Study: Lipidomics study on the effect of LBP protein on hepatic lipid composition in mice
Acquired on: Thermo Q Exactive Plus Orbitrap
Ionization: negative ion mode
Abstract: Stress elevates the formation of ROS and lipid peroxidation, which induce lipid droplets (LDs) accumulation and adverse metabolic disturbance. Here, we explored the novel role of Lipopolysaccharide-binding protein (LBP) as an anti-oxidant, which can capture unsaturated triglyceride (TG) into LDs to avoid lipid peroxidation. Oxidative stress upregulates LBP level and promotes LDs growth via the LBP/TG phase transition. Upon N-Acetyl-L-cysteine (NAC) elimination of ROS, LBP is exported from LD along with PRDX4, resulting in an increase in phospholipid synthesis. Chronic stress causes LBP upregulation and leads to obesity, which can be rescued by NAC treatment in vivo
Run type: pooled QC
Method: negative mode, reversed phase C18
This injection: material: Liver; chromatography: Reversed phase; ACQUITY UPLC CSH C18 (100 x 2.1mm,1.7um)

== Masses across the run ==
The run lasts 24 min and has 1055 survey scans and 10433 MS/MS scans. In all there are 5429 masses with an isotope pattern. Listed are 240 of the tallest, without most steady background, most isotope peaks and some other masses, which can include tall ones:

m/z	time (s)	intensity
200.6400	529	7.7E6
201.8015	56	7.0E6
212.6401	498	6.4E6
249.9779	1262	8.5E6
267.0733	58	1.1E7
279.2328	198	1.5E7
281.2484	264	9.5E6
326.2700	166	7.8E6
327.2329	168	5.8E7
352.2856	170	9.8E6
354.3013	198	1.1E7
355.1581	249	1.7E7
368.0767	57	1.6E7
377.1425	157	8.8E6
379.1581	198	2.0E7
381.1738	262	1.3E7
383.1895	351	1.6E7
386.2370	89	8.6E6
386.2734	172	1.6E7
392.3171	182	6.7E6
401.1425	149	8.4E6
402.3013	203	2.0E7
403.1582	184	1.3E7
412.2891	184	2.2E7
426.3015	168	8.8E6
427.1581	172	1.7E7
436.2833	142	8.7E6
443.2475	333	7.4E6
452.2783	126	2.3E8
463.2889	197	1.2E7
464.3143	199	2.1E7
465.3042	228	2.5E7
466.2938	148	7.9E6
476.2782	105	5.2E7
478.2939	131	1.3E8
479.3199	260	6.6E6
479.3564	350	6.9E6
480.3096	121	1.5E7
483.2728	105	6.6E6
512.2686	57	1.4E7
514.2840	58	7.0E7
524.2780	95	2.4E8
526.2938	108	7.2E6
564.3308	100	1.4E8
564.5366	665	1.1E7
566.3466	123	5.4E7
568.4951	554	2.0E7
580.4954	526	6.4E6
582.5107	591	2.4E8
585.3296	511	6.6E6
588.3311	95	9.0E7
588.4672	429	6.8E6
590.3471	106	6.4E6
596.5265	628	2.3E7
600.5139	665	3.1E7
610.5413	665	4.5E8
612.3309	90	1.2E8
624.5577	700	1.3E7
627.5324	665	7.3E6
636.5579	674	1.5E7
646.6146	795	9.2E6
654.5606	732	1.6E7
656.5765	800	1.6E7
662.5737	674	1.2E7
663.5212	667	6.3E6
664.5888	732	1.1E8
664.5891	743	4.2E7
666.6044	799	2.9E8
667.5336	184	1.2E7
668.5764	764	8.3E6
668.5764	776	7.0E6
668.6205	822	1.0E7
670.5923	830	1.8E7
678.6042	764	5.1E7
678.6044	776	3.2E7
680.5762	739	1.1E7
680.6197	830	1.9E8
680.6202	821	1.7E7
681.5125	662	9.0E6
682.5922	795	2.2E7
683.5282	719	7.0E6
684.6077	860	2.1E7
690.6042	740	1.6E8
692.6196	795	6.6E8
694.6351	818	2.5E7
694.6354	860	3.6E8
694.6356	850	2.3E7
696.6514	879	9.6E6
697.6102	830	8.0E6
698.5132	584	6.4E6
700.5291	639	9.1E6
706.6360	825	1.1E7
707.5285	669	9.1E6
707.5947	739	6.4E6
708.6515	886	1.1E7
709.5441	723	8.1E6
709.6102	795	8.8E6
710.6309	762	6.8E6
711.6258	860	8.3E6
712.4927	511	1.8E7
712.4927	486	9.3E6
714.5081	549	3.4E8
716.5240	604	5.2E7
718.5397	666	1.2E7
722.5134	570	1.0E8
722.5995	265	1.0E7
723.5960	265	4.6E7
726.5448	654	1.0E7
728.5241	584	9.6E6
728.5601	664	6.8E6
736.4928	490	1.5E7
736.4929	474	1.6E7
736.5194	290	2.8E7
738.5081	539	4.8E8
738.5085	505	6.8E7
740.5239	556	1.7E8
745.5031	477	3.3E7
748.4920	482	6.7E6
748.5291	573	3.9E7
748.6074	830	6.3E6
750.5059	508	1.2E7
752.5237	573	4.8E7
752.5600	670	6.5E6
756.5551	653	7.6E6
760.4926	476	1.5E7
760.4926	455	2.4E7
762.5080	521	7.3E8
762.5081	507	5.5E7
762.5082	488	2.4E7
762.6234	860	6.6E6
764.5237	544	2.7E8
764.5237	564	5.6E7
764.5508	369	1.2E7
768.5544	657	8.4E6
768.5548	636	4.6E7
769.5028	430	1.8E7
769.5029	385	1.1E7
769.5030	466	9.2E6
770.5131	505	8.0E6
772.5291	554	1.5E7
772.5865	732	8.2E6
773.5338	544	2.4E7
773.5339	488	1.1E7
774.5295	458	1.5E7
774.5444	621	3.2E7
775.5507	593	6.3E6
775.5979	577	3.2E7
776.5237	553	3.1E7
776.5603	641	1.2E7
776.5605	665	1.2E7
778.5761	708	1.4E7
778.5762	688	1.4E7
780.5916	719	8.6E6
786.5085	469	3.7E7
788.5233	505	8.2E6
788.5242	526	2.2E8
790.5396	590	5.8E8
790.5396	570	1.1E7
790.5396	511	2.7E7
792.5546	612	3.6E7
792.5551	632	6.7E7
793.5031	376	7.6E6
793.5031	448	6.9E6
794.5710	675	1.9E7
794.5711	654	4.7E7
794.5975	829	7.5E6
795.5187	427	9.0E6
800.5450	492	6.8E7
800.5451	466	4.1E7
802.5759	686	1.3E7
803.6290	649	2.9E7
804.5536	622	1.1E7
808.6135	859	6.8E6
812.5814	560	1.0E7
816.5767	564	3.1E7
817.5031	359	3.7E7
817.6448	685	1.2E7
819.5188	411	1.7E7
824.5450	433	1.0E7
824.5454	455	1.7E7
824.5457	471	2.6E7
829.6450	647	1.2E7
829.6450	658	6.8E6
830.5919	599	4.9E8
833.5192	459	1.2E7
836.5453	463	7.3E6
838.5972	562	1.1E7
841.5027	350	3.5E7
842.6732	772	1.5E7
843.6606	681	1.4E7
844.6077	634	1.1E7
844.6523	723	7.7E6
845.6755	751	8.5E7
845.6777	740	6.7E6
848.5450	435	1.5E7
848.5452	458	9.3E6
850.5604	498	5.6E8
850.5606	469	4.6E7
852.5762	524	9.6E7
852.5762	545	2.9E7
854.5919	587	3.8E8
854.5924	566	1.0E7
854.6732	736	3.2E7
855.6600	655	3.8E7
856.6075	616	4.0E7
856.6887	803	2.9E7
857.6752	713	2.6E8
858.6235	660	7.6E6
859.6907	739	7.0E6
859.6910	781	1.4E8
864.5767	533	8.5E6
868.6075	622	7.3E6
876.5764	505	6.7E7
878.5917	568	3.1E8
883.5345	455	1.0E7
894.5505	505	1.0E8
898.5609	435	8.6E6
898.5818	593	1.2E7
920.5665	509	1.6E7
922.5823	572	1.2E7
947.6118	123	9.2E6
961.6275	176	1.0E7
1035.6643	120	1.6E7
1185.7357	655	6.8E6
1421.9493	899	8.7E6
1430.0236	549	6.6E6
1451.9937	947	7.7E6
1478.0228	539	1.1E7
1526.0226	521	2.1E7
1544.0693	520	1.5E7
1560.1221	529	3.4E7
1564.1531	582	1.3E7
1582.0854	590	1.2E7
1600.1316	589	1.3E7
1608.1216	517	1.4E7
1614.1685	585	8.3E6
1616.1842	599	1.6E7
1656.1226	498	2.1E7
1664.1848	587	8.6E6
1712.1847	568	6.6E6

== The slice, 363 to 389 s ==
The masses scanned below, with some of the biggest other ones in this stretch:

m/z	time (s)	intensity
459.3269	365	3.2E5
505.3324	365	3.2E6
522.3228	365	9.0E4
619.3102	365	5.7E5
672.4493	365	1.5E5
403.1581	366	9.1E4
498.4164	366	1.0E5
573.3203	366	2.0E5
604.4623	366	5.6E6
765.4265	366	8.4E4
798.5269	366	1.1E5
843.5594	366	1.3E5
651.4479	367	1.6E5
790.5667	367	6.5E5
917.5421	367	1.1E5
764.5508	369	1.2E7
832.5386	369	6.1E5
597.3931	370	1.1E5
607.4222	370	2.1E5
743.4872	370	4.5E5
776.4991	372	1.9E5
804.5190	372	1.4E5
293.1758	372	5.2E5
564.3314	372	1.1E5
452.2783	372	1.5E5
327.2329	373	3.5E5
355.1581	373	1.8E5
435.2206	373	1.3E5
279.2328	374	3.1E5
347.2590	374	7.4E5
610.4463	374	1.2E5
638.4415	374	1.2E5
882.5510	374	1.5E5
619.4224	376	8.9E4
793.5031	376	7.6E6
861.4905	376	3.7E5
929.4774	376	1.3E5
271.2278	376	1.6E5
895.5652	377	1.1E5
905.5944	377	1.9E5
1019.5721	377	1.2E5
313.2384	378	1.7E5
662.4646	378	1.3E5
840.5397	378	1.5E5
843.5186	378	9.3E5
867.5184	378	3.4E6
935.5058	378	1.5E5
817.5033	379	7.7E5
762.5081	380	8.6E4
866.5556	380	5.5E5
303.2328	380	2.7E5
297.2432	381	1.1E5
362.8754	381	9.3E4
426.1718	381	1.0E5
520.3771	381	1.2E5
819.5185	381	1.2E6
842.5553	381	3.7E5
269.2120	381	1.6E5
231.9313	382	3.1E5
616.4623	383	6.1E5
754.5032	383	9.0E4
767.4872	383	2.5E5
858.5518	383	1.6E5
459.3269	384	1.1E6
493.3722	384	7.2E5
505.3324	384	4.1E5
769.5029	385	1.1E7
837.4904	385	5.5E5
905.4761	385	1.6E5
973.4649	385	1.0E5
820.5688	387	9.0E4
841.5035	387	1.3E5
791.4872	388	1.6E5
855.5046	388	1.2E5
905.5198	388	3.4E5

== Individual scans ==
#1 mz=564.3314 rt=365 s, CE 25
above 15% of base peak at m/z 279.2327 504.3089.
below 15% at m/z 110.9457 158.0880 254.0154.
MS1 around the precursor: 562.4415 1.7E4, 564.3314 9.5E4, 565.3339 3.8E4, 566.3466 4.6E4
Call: lysophosphatidylcholine; LPC 18:2; C26H50NO7P; [M+HCOO]-.
Peaks: 279.2327: C18H31O2- | 504.3089: C25H47NO7P- (loss of C2H4O2)

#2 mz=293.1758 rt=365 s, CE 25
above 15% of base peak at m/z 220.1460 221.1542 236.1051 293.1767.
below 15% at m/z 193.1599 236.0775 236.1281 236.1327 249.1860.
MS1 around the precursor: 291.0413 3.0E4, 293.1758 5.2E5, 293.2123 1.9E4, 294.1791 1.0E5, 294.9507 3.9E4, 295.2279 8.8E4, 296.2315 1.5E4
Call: Composition C17H25O4-; not identified further. Confidence 1.00.
Peaks: 193.1599: C13H21O- | 220.1460: C14H20O2-• | 221.1542: C14H21O2- (loss of C3H4O2) | 236.1051: C13H16O4-• | 249.1860: C16H25O2- (loss of CO2) | 293.1767: C17H25O4- (precursor)

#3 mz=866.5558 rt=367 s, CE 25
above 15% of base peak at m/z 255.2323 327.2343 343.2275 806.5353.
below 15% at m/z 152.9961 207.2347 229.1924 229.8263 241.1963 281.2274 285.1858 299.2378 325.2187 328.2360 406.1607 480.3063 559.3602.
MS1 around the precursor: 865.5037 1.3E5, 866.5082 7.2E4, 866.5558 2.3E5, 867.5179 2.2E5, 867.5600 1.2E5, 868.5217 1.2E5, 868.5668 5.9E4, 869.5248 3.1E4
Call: Lipid PC 38:6;O (C46H80NO9P, [M+HCOO]-); chains and positions are not fixed. Confidence 0.94.
Peaks: 152.9961: C3H6O5P- | 241.1963: C18H25- | 255.2323: C16H31O2- | 281.2274: C21H29- | 285.1858: C19H25O2- | 299.2378: C21H31O- | 343.2275: C22H31O3- | 559.3602: C26H56O10P- | 806.5353: C45H77NO9P- (loss of C2H4O2)

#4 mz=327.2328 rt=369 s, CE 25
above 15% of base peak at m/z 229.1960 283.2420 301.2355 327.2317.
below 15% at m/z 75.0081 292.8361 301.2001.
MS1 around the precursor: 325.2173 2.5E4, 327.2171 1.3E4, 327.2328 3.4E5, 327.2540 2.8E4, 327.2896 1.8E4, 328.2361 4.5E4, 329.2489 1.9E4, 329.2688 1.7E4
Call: Composition C22H31O2-; not identified further. Confidence 0.99. Class: Fatty Acyls. May be an in-source fragment.
Peaks: 229.1960: C17H25- (loss of C5H6O2) | 283.2420: C21H31- (loss of CO2) | 327.2317: C22H31O2- (precursor)

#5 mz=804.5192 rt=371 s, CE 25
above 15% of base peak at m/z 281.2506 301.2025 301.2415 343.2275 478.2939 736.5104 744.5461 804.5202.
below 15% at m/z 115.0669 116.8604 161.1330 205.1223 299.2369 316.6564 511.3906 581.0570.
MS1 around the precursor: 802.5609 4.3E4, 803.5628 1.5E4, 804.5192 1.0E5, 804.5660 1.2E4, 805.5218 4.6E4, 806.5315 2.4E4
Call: Composition C45H75NO9P-; not identified further.

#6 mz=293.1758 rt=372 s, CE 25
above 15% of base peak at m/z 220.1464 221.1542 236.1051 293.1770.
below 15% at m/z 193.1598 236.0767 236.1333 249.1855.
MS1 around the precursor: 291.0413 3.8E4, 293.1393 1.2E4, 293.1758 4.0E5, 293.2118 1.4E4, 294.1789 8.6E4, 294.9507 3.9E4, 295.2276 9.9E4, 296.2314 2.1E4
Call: Composition C17H25O4-; not identified further. Confidence 1.00.
Peaks: 193.1598: C13H21O- | 220.1464: C14H20O2-• | 221.1542: C14H21O2- (loss of C3H4O2) | 236.1051: C13H16O4-• | 249.1855: C16H25O2- (loss of CO2) | 293.1770: C17H25O4- (precursor)

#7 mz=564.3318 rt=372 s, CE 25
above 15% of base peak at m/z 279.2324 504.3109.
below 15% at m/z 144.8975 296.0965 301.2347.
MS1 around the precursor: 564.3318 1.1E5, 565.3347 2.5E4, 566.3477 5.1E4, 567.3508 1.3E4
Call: Fragments are those of a lysophosphatidylcholine. Mass fits LPC 18:2, C26H50NO7P, as [M+HCOO]-. Double-bond position and branching are not determined.
Peaks: 279.2324: C18H31O2-

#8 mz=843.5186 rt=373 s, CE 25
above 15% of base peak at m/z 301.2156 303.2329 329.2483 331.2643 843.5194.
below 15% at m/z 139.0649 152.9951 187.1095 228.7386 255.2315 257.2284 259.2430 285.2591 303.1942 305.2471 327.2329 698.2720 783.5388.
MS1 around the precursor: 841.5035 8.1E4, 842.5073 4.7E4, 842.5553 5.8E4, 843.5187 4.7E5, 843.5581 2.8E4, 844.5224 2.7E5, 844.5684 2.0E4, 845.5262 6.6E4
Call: PG 20:4_22:5, C48H77O10P, [M-H]-; phosphatidylglycerol (or its isomer BMP) by its class-specific fragments.
Peaks: 259.2430: C19H31- | 303.2329: C20H31O2- | 327.2329: C22H31O2- | 329.2483: C22H33O2- | 331.2643: C22H35O2- | 843.5194: C48H76O10P- (precursor)

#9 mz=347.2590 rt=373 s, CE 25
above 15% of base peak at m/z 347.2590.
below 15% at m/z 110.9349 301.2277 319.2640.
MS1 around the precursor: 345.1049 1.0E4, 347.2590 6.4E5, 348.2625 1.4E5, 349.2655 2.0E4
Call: Tentative composition C22H35O3-. Confidence 0.81.
Peaks: 319.2640: C21H35O2- (loss of CO) | 347.2590: C22H35O3- (precursor)

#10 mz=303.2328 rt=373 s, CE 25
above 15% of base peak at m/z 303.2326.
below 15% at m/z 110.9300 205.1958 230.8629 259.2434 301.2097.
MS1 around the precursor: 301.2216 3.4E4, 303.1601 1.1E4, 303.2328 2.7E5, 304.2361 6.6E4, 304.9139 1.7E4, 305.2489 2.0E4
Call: Likely formula C20H32O2 ([M-H]-, ion C20H31O2-). Confidence 0.90. Class: Fatty Acyls.
Peaks: 205.1958: C15H25- (loss of C5H6O2) | 259.2434: C19H31- (loss of CO2) | 303.2326: C20H31O2- (precursor)

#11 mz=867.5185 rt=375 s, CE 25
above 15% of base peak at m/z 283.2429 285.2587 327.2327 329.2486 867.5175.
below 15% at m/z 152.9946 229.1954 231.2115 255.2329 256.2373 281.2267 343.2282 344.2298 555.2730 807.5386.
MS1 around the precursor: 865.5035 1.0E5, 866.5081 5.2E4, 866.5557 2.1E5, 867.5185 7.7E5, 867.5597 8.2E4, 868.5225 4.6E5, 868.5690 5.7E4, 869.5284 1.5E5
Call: Fragments are those of a phosphatidylglycerol (or its isomer BMP). Mass fits PG 22:5_22:6, C50H77O10P, as [M-H]-. Double-bond positions are not determined.
Peaks: 229.1954: C17H25- | 255.2329: C16H31O2- | 283.2429: C21H31- | 285.2587: C21H33- | 327.2327: C22H31O2- | 329.2486: C22H33O2- | 867.5175: C50H76O10P- (precursor)

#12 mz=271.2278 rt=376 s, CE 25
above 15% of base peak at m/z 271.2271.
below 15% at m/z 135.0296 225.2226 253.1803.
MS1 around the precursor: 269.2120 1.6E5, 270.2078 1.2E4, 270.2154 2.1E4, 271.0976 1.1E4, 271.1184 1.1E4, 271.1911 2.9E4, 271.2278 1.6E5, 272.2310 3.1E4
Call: Tentative composition C16H31O3-.

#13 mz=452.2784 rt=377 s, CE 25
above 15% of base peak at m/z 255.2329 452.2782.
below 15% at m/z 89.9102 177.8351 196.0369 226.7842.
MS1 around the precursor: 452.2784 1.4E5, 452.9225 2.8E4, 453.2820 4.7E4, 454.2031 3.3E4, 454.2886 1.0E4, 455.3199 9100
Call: Level 3: LPE 16:0 | C21H44NO7P | [M-H]-. The spectrum gives chain length, not branching or attachment site.
Peaks: 196.0369: C5H11NO5P- | 255.2329: C16H31O2- | 452.2782: C21H43NO7P- (precursor)

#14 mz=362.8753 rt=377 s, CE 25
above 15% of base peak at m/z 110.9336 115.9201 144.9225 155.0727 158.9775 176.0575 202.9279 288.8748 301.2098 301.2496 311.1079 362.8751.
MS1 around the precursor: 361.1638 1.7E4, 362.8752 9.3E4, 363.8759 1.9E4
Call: Reads as inorganic or metal-containing ion. A better scan would help confirm this. Confidence 0.78.

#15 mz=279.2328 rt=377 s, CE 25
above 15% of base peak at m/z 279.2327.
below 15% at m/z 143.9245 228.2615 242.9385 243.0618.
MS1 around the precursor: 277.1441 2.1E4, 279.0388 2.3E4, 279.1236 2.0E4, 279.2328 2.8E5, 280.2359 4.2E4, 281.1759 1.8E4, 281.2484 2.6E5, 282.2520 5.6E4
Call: Tentative composition C18H31O2-. A better scan would help confirm this.

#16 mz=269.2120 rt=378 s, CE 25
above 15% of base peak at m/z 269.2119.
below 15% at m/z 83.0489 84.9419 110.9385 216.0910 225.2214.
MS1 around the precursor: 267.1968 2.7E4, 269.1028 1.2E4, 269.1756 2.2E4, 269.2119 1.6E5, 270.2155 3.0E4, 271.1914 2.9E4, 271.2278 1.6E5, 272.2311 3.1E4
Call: Composition C16H29O3-; not identified further. A better scan would help confirm this.

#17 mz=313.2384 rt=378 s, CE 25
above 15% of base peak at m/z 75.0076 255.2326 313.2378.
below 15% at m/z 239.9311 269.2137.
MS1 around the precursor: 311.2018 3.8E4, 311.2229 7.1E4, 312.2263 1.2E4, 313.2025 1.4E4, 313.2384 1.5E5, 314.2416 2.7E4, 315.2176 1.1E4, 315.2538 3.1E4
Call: Likely formula C18H34O4 ([M-H]-, ion C18H33O4-).

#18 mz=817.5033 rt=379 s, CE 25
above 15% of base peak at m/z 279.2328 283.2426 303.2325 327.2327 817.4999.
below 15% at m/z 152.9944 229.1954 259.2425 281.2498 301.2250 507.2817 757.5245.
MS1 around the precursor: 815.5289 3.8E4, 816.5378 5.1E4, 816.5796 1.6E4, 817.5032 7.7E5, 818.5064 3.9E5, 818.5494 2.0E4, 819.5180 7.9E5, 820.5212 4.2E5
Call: phosphatidylglycerol (or its isomer BMP); PG 40:8; C46H75O10P; [M-H]-.
Peaks: 279.2328: C18H31O2- | 283.2426: C21H31- | 303.2325: C20H31O2- | 327.2327: C22H31O2- | 817.4999: C46H74O10P- (precursor)

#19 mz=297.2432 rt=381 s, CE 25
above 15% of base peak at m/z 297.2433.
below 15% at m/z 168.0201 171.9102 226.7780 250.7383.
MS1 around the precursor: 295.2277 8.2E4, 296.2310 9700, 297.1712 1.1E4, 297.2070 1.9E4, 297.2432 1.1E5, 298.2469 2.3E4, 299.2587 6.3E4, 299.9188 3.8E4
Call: Composition C18H33O3-; not identified further. A better scan would help confirm this.

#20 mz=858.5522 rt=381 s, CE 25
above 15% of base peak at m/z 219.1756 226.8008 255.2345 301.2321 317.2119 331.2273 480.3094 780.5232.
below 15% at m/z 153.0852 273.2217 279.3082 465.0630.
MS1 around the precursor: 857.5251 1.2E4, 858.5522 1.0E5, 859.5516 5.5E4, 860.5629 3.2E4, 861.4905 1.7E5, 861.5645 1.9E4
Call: Tentative composition C45H81NO12P-.

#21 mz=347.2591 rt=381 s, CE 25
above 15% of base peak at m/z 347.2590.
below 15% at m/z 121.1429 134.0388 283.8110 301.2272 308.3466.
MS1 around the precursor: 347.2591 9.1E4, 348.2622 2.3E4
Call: Tentative composition C22H35O3-. A better scan would help confirm this.

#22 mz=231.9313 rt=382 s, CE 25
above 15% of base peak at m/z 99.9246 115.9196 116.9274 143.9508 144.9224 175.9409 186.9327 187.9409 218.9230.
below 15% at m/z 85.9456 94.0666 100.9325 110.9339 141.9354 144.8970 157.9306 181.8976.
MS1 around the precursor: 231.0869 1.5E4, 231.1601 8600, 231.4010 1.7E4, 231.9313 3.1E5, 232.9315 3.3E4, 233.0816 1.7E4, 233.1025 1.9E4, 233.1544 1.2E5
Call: Reads as inorganic or metal-containing ion. Confidence 0.80.

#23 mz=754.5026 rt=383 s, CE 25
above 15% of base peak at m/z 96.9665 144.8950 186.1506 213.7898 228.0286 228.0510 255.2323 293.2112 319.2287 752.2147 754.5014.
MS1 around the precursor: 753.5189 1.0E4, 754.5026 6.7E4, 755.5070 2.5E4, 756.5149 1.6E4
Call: Tentatively the lipid PE 36:4;O (C41H74NO9P, [M-H]-). Confidence 0.68.
Peaks: 186.1506: C10H20NO2- | 228.0286: C5H11NO7P- | 228.0510: C9H10NO6- | 255.2323: C16H31O2- | 293.2112: C18H29O3- | 754.5014: C41H73NO9P- (precursor)

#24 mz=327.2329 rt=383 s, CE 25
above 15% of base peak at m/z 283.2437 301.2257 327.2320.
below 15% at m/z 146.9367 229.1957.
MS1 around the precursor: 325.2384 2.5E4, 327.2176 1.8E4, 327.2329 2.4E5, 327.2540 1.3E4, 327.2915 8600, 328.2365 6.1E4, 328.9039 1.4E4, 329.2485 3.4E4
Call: Tentatively the lipid FA 22:6 (C22H32O2, [M-H]-). Confidence 0.53.
Peaks: 229.1957: C17H25- (loss of C5H6O2) | 283.2437: C21H31- (loss of CO2) | 327.2320: C22H31O2- (precursor)

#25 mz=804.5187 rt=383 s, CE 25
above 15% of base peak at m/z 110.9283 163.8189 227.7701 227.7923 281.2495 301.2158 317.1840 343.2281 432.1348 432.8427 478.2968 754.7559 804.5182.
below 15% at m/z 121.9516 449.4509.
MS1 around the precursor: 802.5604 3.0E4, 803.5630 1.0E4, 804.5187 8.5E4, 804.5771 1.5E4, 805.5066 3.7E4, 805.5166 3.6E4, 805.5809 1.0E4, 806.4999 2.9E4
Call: Tentative composition C45H75NO9P-.

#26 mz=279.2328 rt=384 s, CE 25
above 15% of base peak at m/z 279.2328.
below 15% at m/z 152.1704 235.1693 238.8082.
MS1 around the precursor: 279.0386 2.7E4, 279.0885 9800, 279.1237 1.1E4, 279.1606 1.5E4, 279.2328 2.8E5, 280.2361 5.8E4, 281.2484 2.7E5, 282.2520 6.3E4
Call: Tentative composition C18H31O2-. May be an in-source fragment.

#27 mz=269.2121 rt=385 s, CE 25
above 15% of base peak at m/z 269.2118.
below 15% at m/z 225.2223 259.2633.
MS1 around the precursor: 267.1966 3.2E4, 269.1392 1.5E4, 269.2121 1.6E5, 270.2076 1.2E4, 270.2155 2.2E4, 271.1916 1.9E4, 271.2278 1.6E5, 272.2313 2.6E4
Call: Composition C16H29O3-; not identified further. A better scan would help confirm this. Confidence 0.94.
Peaks: 225.2223: C15H29O- (loss of CO2) | 269.2118: C16H29O3- (precursor)

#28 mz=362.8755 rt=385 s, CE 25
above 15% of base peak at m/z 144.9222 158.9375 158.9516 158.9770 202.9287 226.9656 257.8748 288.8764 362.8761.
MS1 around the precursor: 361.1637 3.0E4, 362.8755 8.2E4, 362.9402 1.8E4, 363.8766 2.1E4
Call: Reads as inorganic or metal-containing ion. Confidence 0.80.

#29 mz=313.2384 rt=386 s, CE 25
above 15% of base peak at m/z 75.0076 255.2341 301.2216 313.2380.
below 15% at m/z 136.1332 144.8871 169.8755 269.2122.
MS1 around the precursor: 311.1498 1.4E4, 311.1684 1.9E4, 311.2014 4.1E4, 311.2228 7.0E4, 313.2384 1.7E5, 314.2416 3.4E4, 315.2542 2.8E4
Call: Tentative composition C18H33O4-. A better scan would help confirm this.

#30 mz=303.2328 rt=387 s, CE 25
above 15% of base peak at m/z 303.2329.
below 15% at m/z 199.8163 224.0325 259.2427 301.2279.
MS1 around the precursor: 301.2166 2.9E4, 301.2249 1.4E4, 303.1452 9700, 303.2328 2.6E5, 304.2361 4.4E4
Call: Tentative composition C20H31O2-. May be an in-source fragment.

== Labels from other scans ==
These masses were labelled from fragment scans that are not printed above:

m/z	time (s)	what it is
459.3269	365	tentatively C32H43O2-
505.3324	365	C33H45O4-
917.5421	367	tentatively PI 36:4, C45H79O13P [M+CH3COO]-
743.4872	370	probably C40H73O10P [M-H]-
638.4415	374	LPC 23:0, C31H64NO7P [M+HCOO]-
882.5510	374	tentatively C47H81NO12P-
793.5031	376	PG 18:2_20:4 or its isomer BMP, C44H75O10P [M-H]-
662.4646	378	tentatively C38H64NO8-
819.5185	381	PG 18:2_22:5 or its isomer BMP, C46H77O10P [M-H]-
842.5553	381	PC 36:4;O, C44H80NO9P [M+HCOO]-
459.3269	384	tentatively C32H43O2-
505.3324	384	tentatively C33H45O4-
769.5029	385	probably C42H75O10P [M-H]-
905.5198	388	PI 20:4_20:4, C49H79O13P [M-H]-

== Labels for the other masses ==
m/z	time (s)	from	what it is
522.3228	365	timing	probably [M+NO3]- of the molecule that gives 505.3324 (C32H44O2)
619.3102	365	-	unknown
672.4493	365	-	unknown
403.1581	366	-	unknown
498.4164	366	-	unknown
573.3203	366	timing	probably [M+HCOO+HCOONa]- of the molecule that gives 505.3324 (C32H44O2)
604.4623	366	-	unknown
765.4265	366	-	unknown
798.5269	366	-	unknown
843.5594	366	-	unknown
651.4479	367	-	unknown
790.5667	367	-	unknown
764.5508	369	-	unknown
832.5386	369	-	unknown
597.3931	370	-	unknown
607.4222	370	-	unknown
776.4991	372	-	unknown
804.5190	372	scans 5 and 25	probably C45H75NO9P-
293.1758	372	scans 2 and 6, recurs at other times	C17H25O4- (perhaps background, or a peak's tail)
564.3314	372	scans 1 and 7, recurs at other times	LPC 18:2, C26H50NO7P [M+HCOO]- (perhaps background, or a peak's tail)
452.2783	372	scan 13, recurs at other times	LPE 16:0, C21H44NO7P [M-H]- (perhaps background, or a peak's tail)
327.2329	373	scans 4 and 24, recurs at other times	tentatively FA 22:6, C22H32O2 [M-H]- (perhaps background, or a peak's tail)
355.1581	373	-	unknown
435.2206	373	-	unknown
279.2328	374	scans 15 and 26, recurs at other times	tentatively C18H31O2- (perhaps background, or a peak's tail)
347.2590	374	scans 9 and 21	tentatively C22H35O3-
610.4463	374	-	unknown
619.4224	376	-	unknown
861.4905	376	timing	probably [M-H+HCOONa]- of the molecule that gives 793.5031 (PG 18:2_20:4 or its isomer BMP)
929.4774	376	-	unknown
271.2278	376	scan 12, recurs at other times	tentatively C16H31O3- (perhaps background, or a peak's tail)
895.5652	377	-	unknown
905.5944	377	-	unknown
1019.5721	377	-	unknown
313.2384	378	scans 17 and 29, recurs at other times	probably C18H34O4 [M-H]- (perhaps background, or a peak's tail)
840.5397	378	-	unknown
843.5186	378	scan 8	PG 20:4_22:5 or its isomer BMP, C48H77O10P [M-H]-
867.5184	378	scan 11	PG 22:5_22:6 or its isomer BMP, C50H77O10P [M-H]-
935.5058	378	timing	probably [M-H+HCOONa]- of the molecule that gives 867.5184 (PG 22:5_22:6 or its isomer BMP)
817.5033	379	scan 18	PG 40:8 or its isomer BMP, C46H75O10P [M-H]-
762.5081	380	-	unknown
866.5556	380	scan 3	PC 38:6;O, C46H80NO9P [M+HCOO]-
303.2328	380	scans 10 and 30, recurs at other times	probably C20H32O2 [M-H]- (perhaps background, or a peak's tail)
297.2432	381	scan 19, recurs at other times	probably C18H33O3- (perhaps background, or a peak's tail)
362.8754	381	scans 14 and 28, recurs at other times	probably an inorganic or metal-containing ion (perhaps background, or a peak's tail)
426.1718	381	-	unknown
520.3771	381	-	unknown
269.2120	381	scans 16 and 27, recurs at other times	probably C16H29O3- (perhaps background, or a peak's tail)
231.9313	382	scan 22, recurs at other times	probably an inorganic or metal-containing ion (perhaps background, or a peak's tail)
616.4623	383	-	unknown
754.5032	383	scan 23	tentatively PE 36:4;O, C41H74NO9P [M-H]-
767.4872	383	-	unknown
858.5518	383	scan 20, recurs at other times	tentatively C45H81NO12P- (perhaps background, or a peak's tail)
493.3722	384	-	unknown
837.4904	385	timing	probably [M-H+HCOONa]- of the molecule that gives 769.5029 (C42H75O10P)
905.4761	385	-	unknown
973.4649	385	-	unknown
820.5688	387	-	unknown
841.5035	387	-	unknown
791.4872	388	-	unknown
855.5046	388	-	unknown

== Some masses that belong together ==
- At 365 s, 3 masses probably come from one molecule, C32H44O2: 505.3324 [M+HCOO]-, 522.3228 [M+NO3]- and 573.3203 [M+HCOO+HCOONa]-.
- At 376 s, 2 masses probably come from one molecule, PG 18:2_20:4 or its isomer BMP (C44H75O10P): 793.5031 [M-H]- and 861.4905 [M-H+HCOONa]-.
- At 378 s, 2 masses probably come from one molecule, PG 22:5_22:6 or its isomer BMP (C50H77O10P): 867.5184 [M-H]- and 935.5058 [M-H+HCOONa]-.
- At 385 s, 2 masses probably come from one molecule, C42H75O10P: 769.5029 [M-H]- and 837.4904 [M-H+HCOONa]-.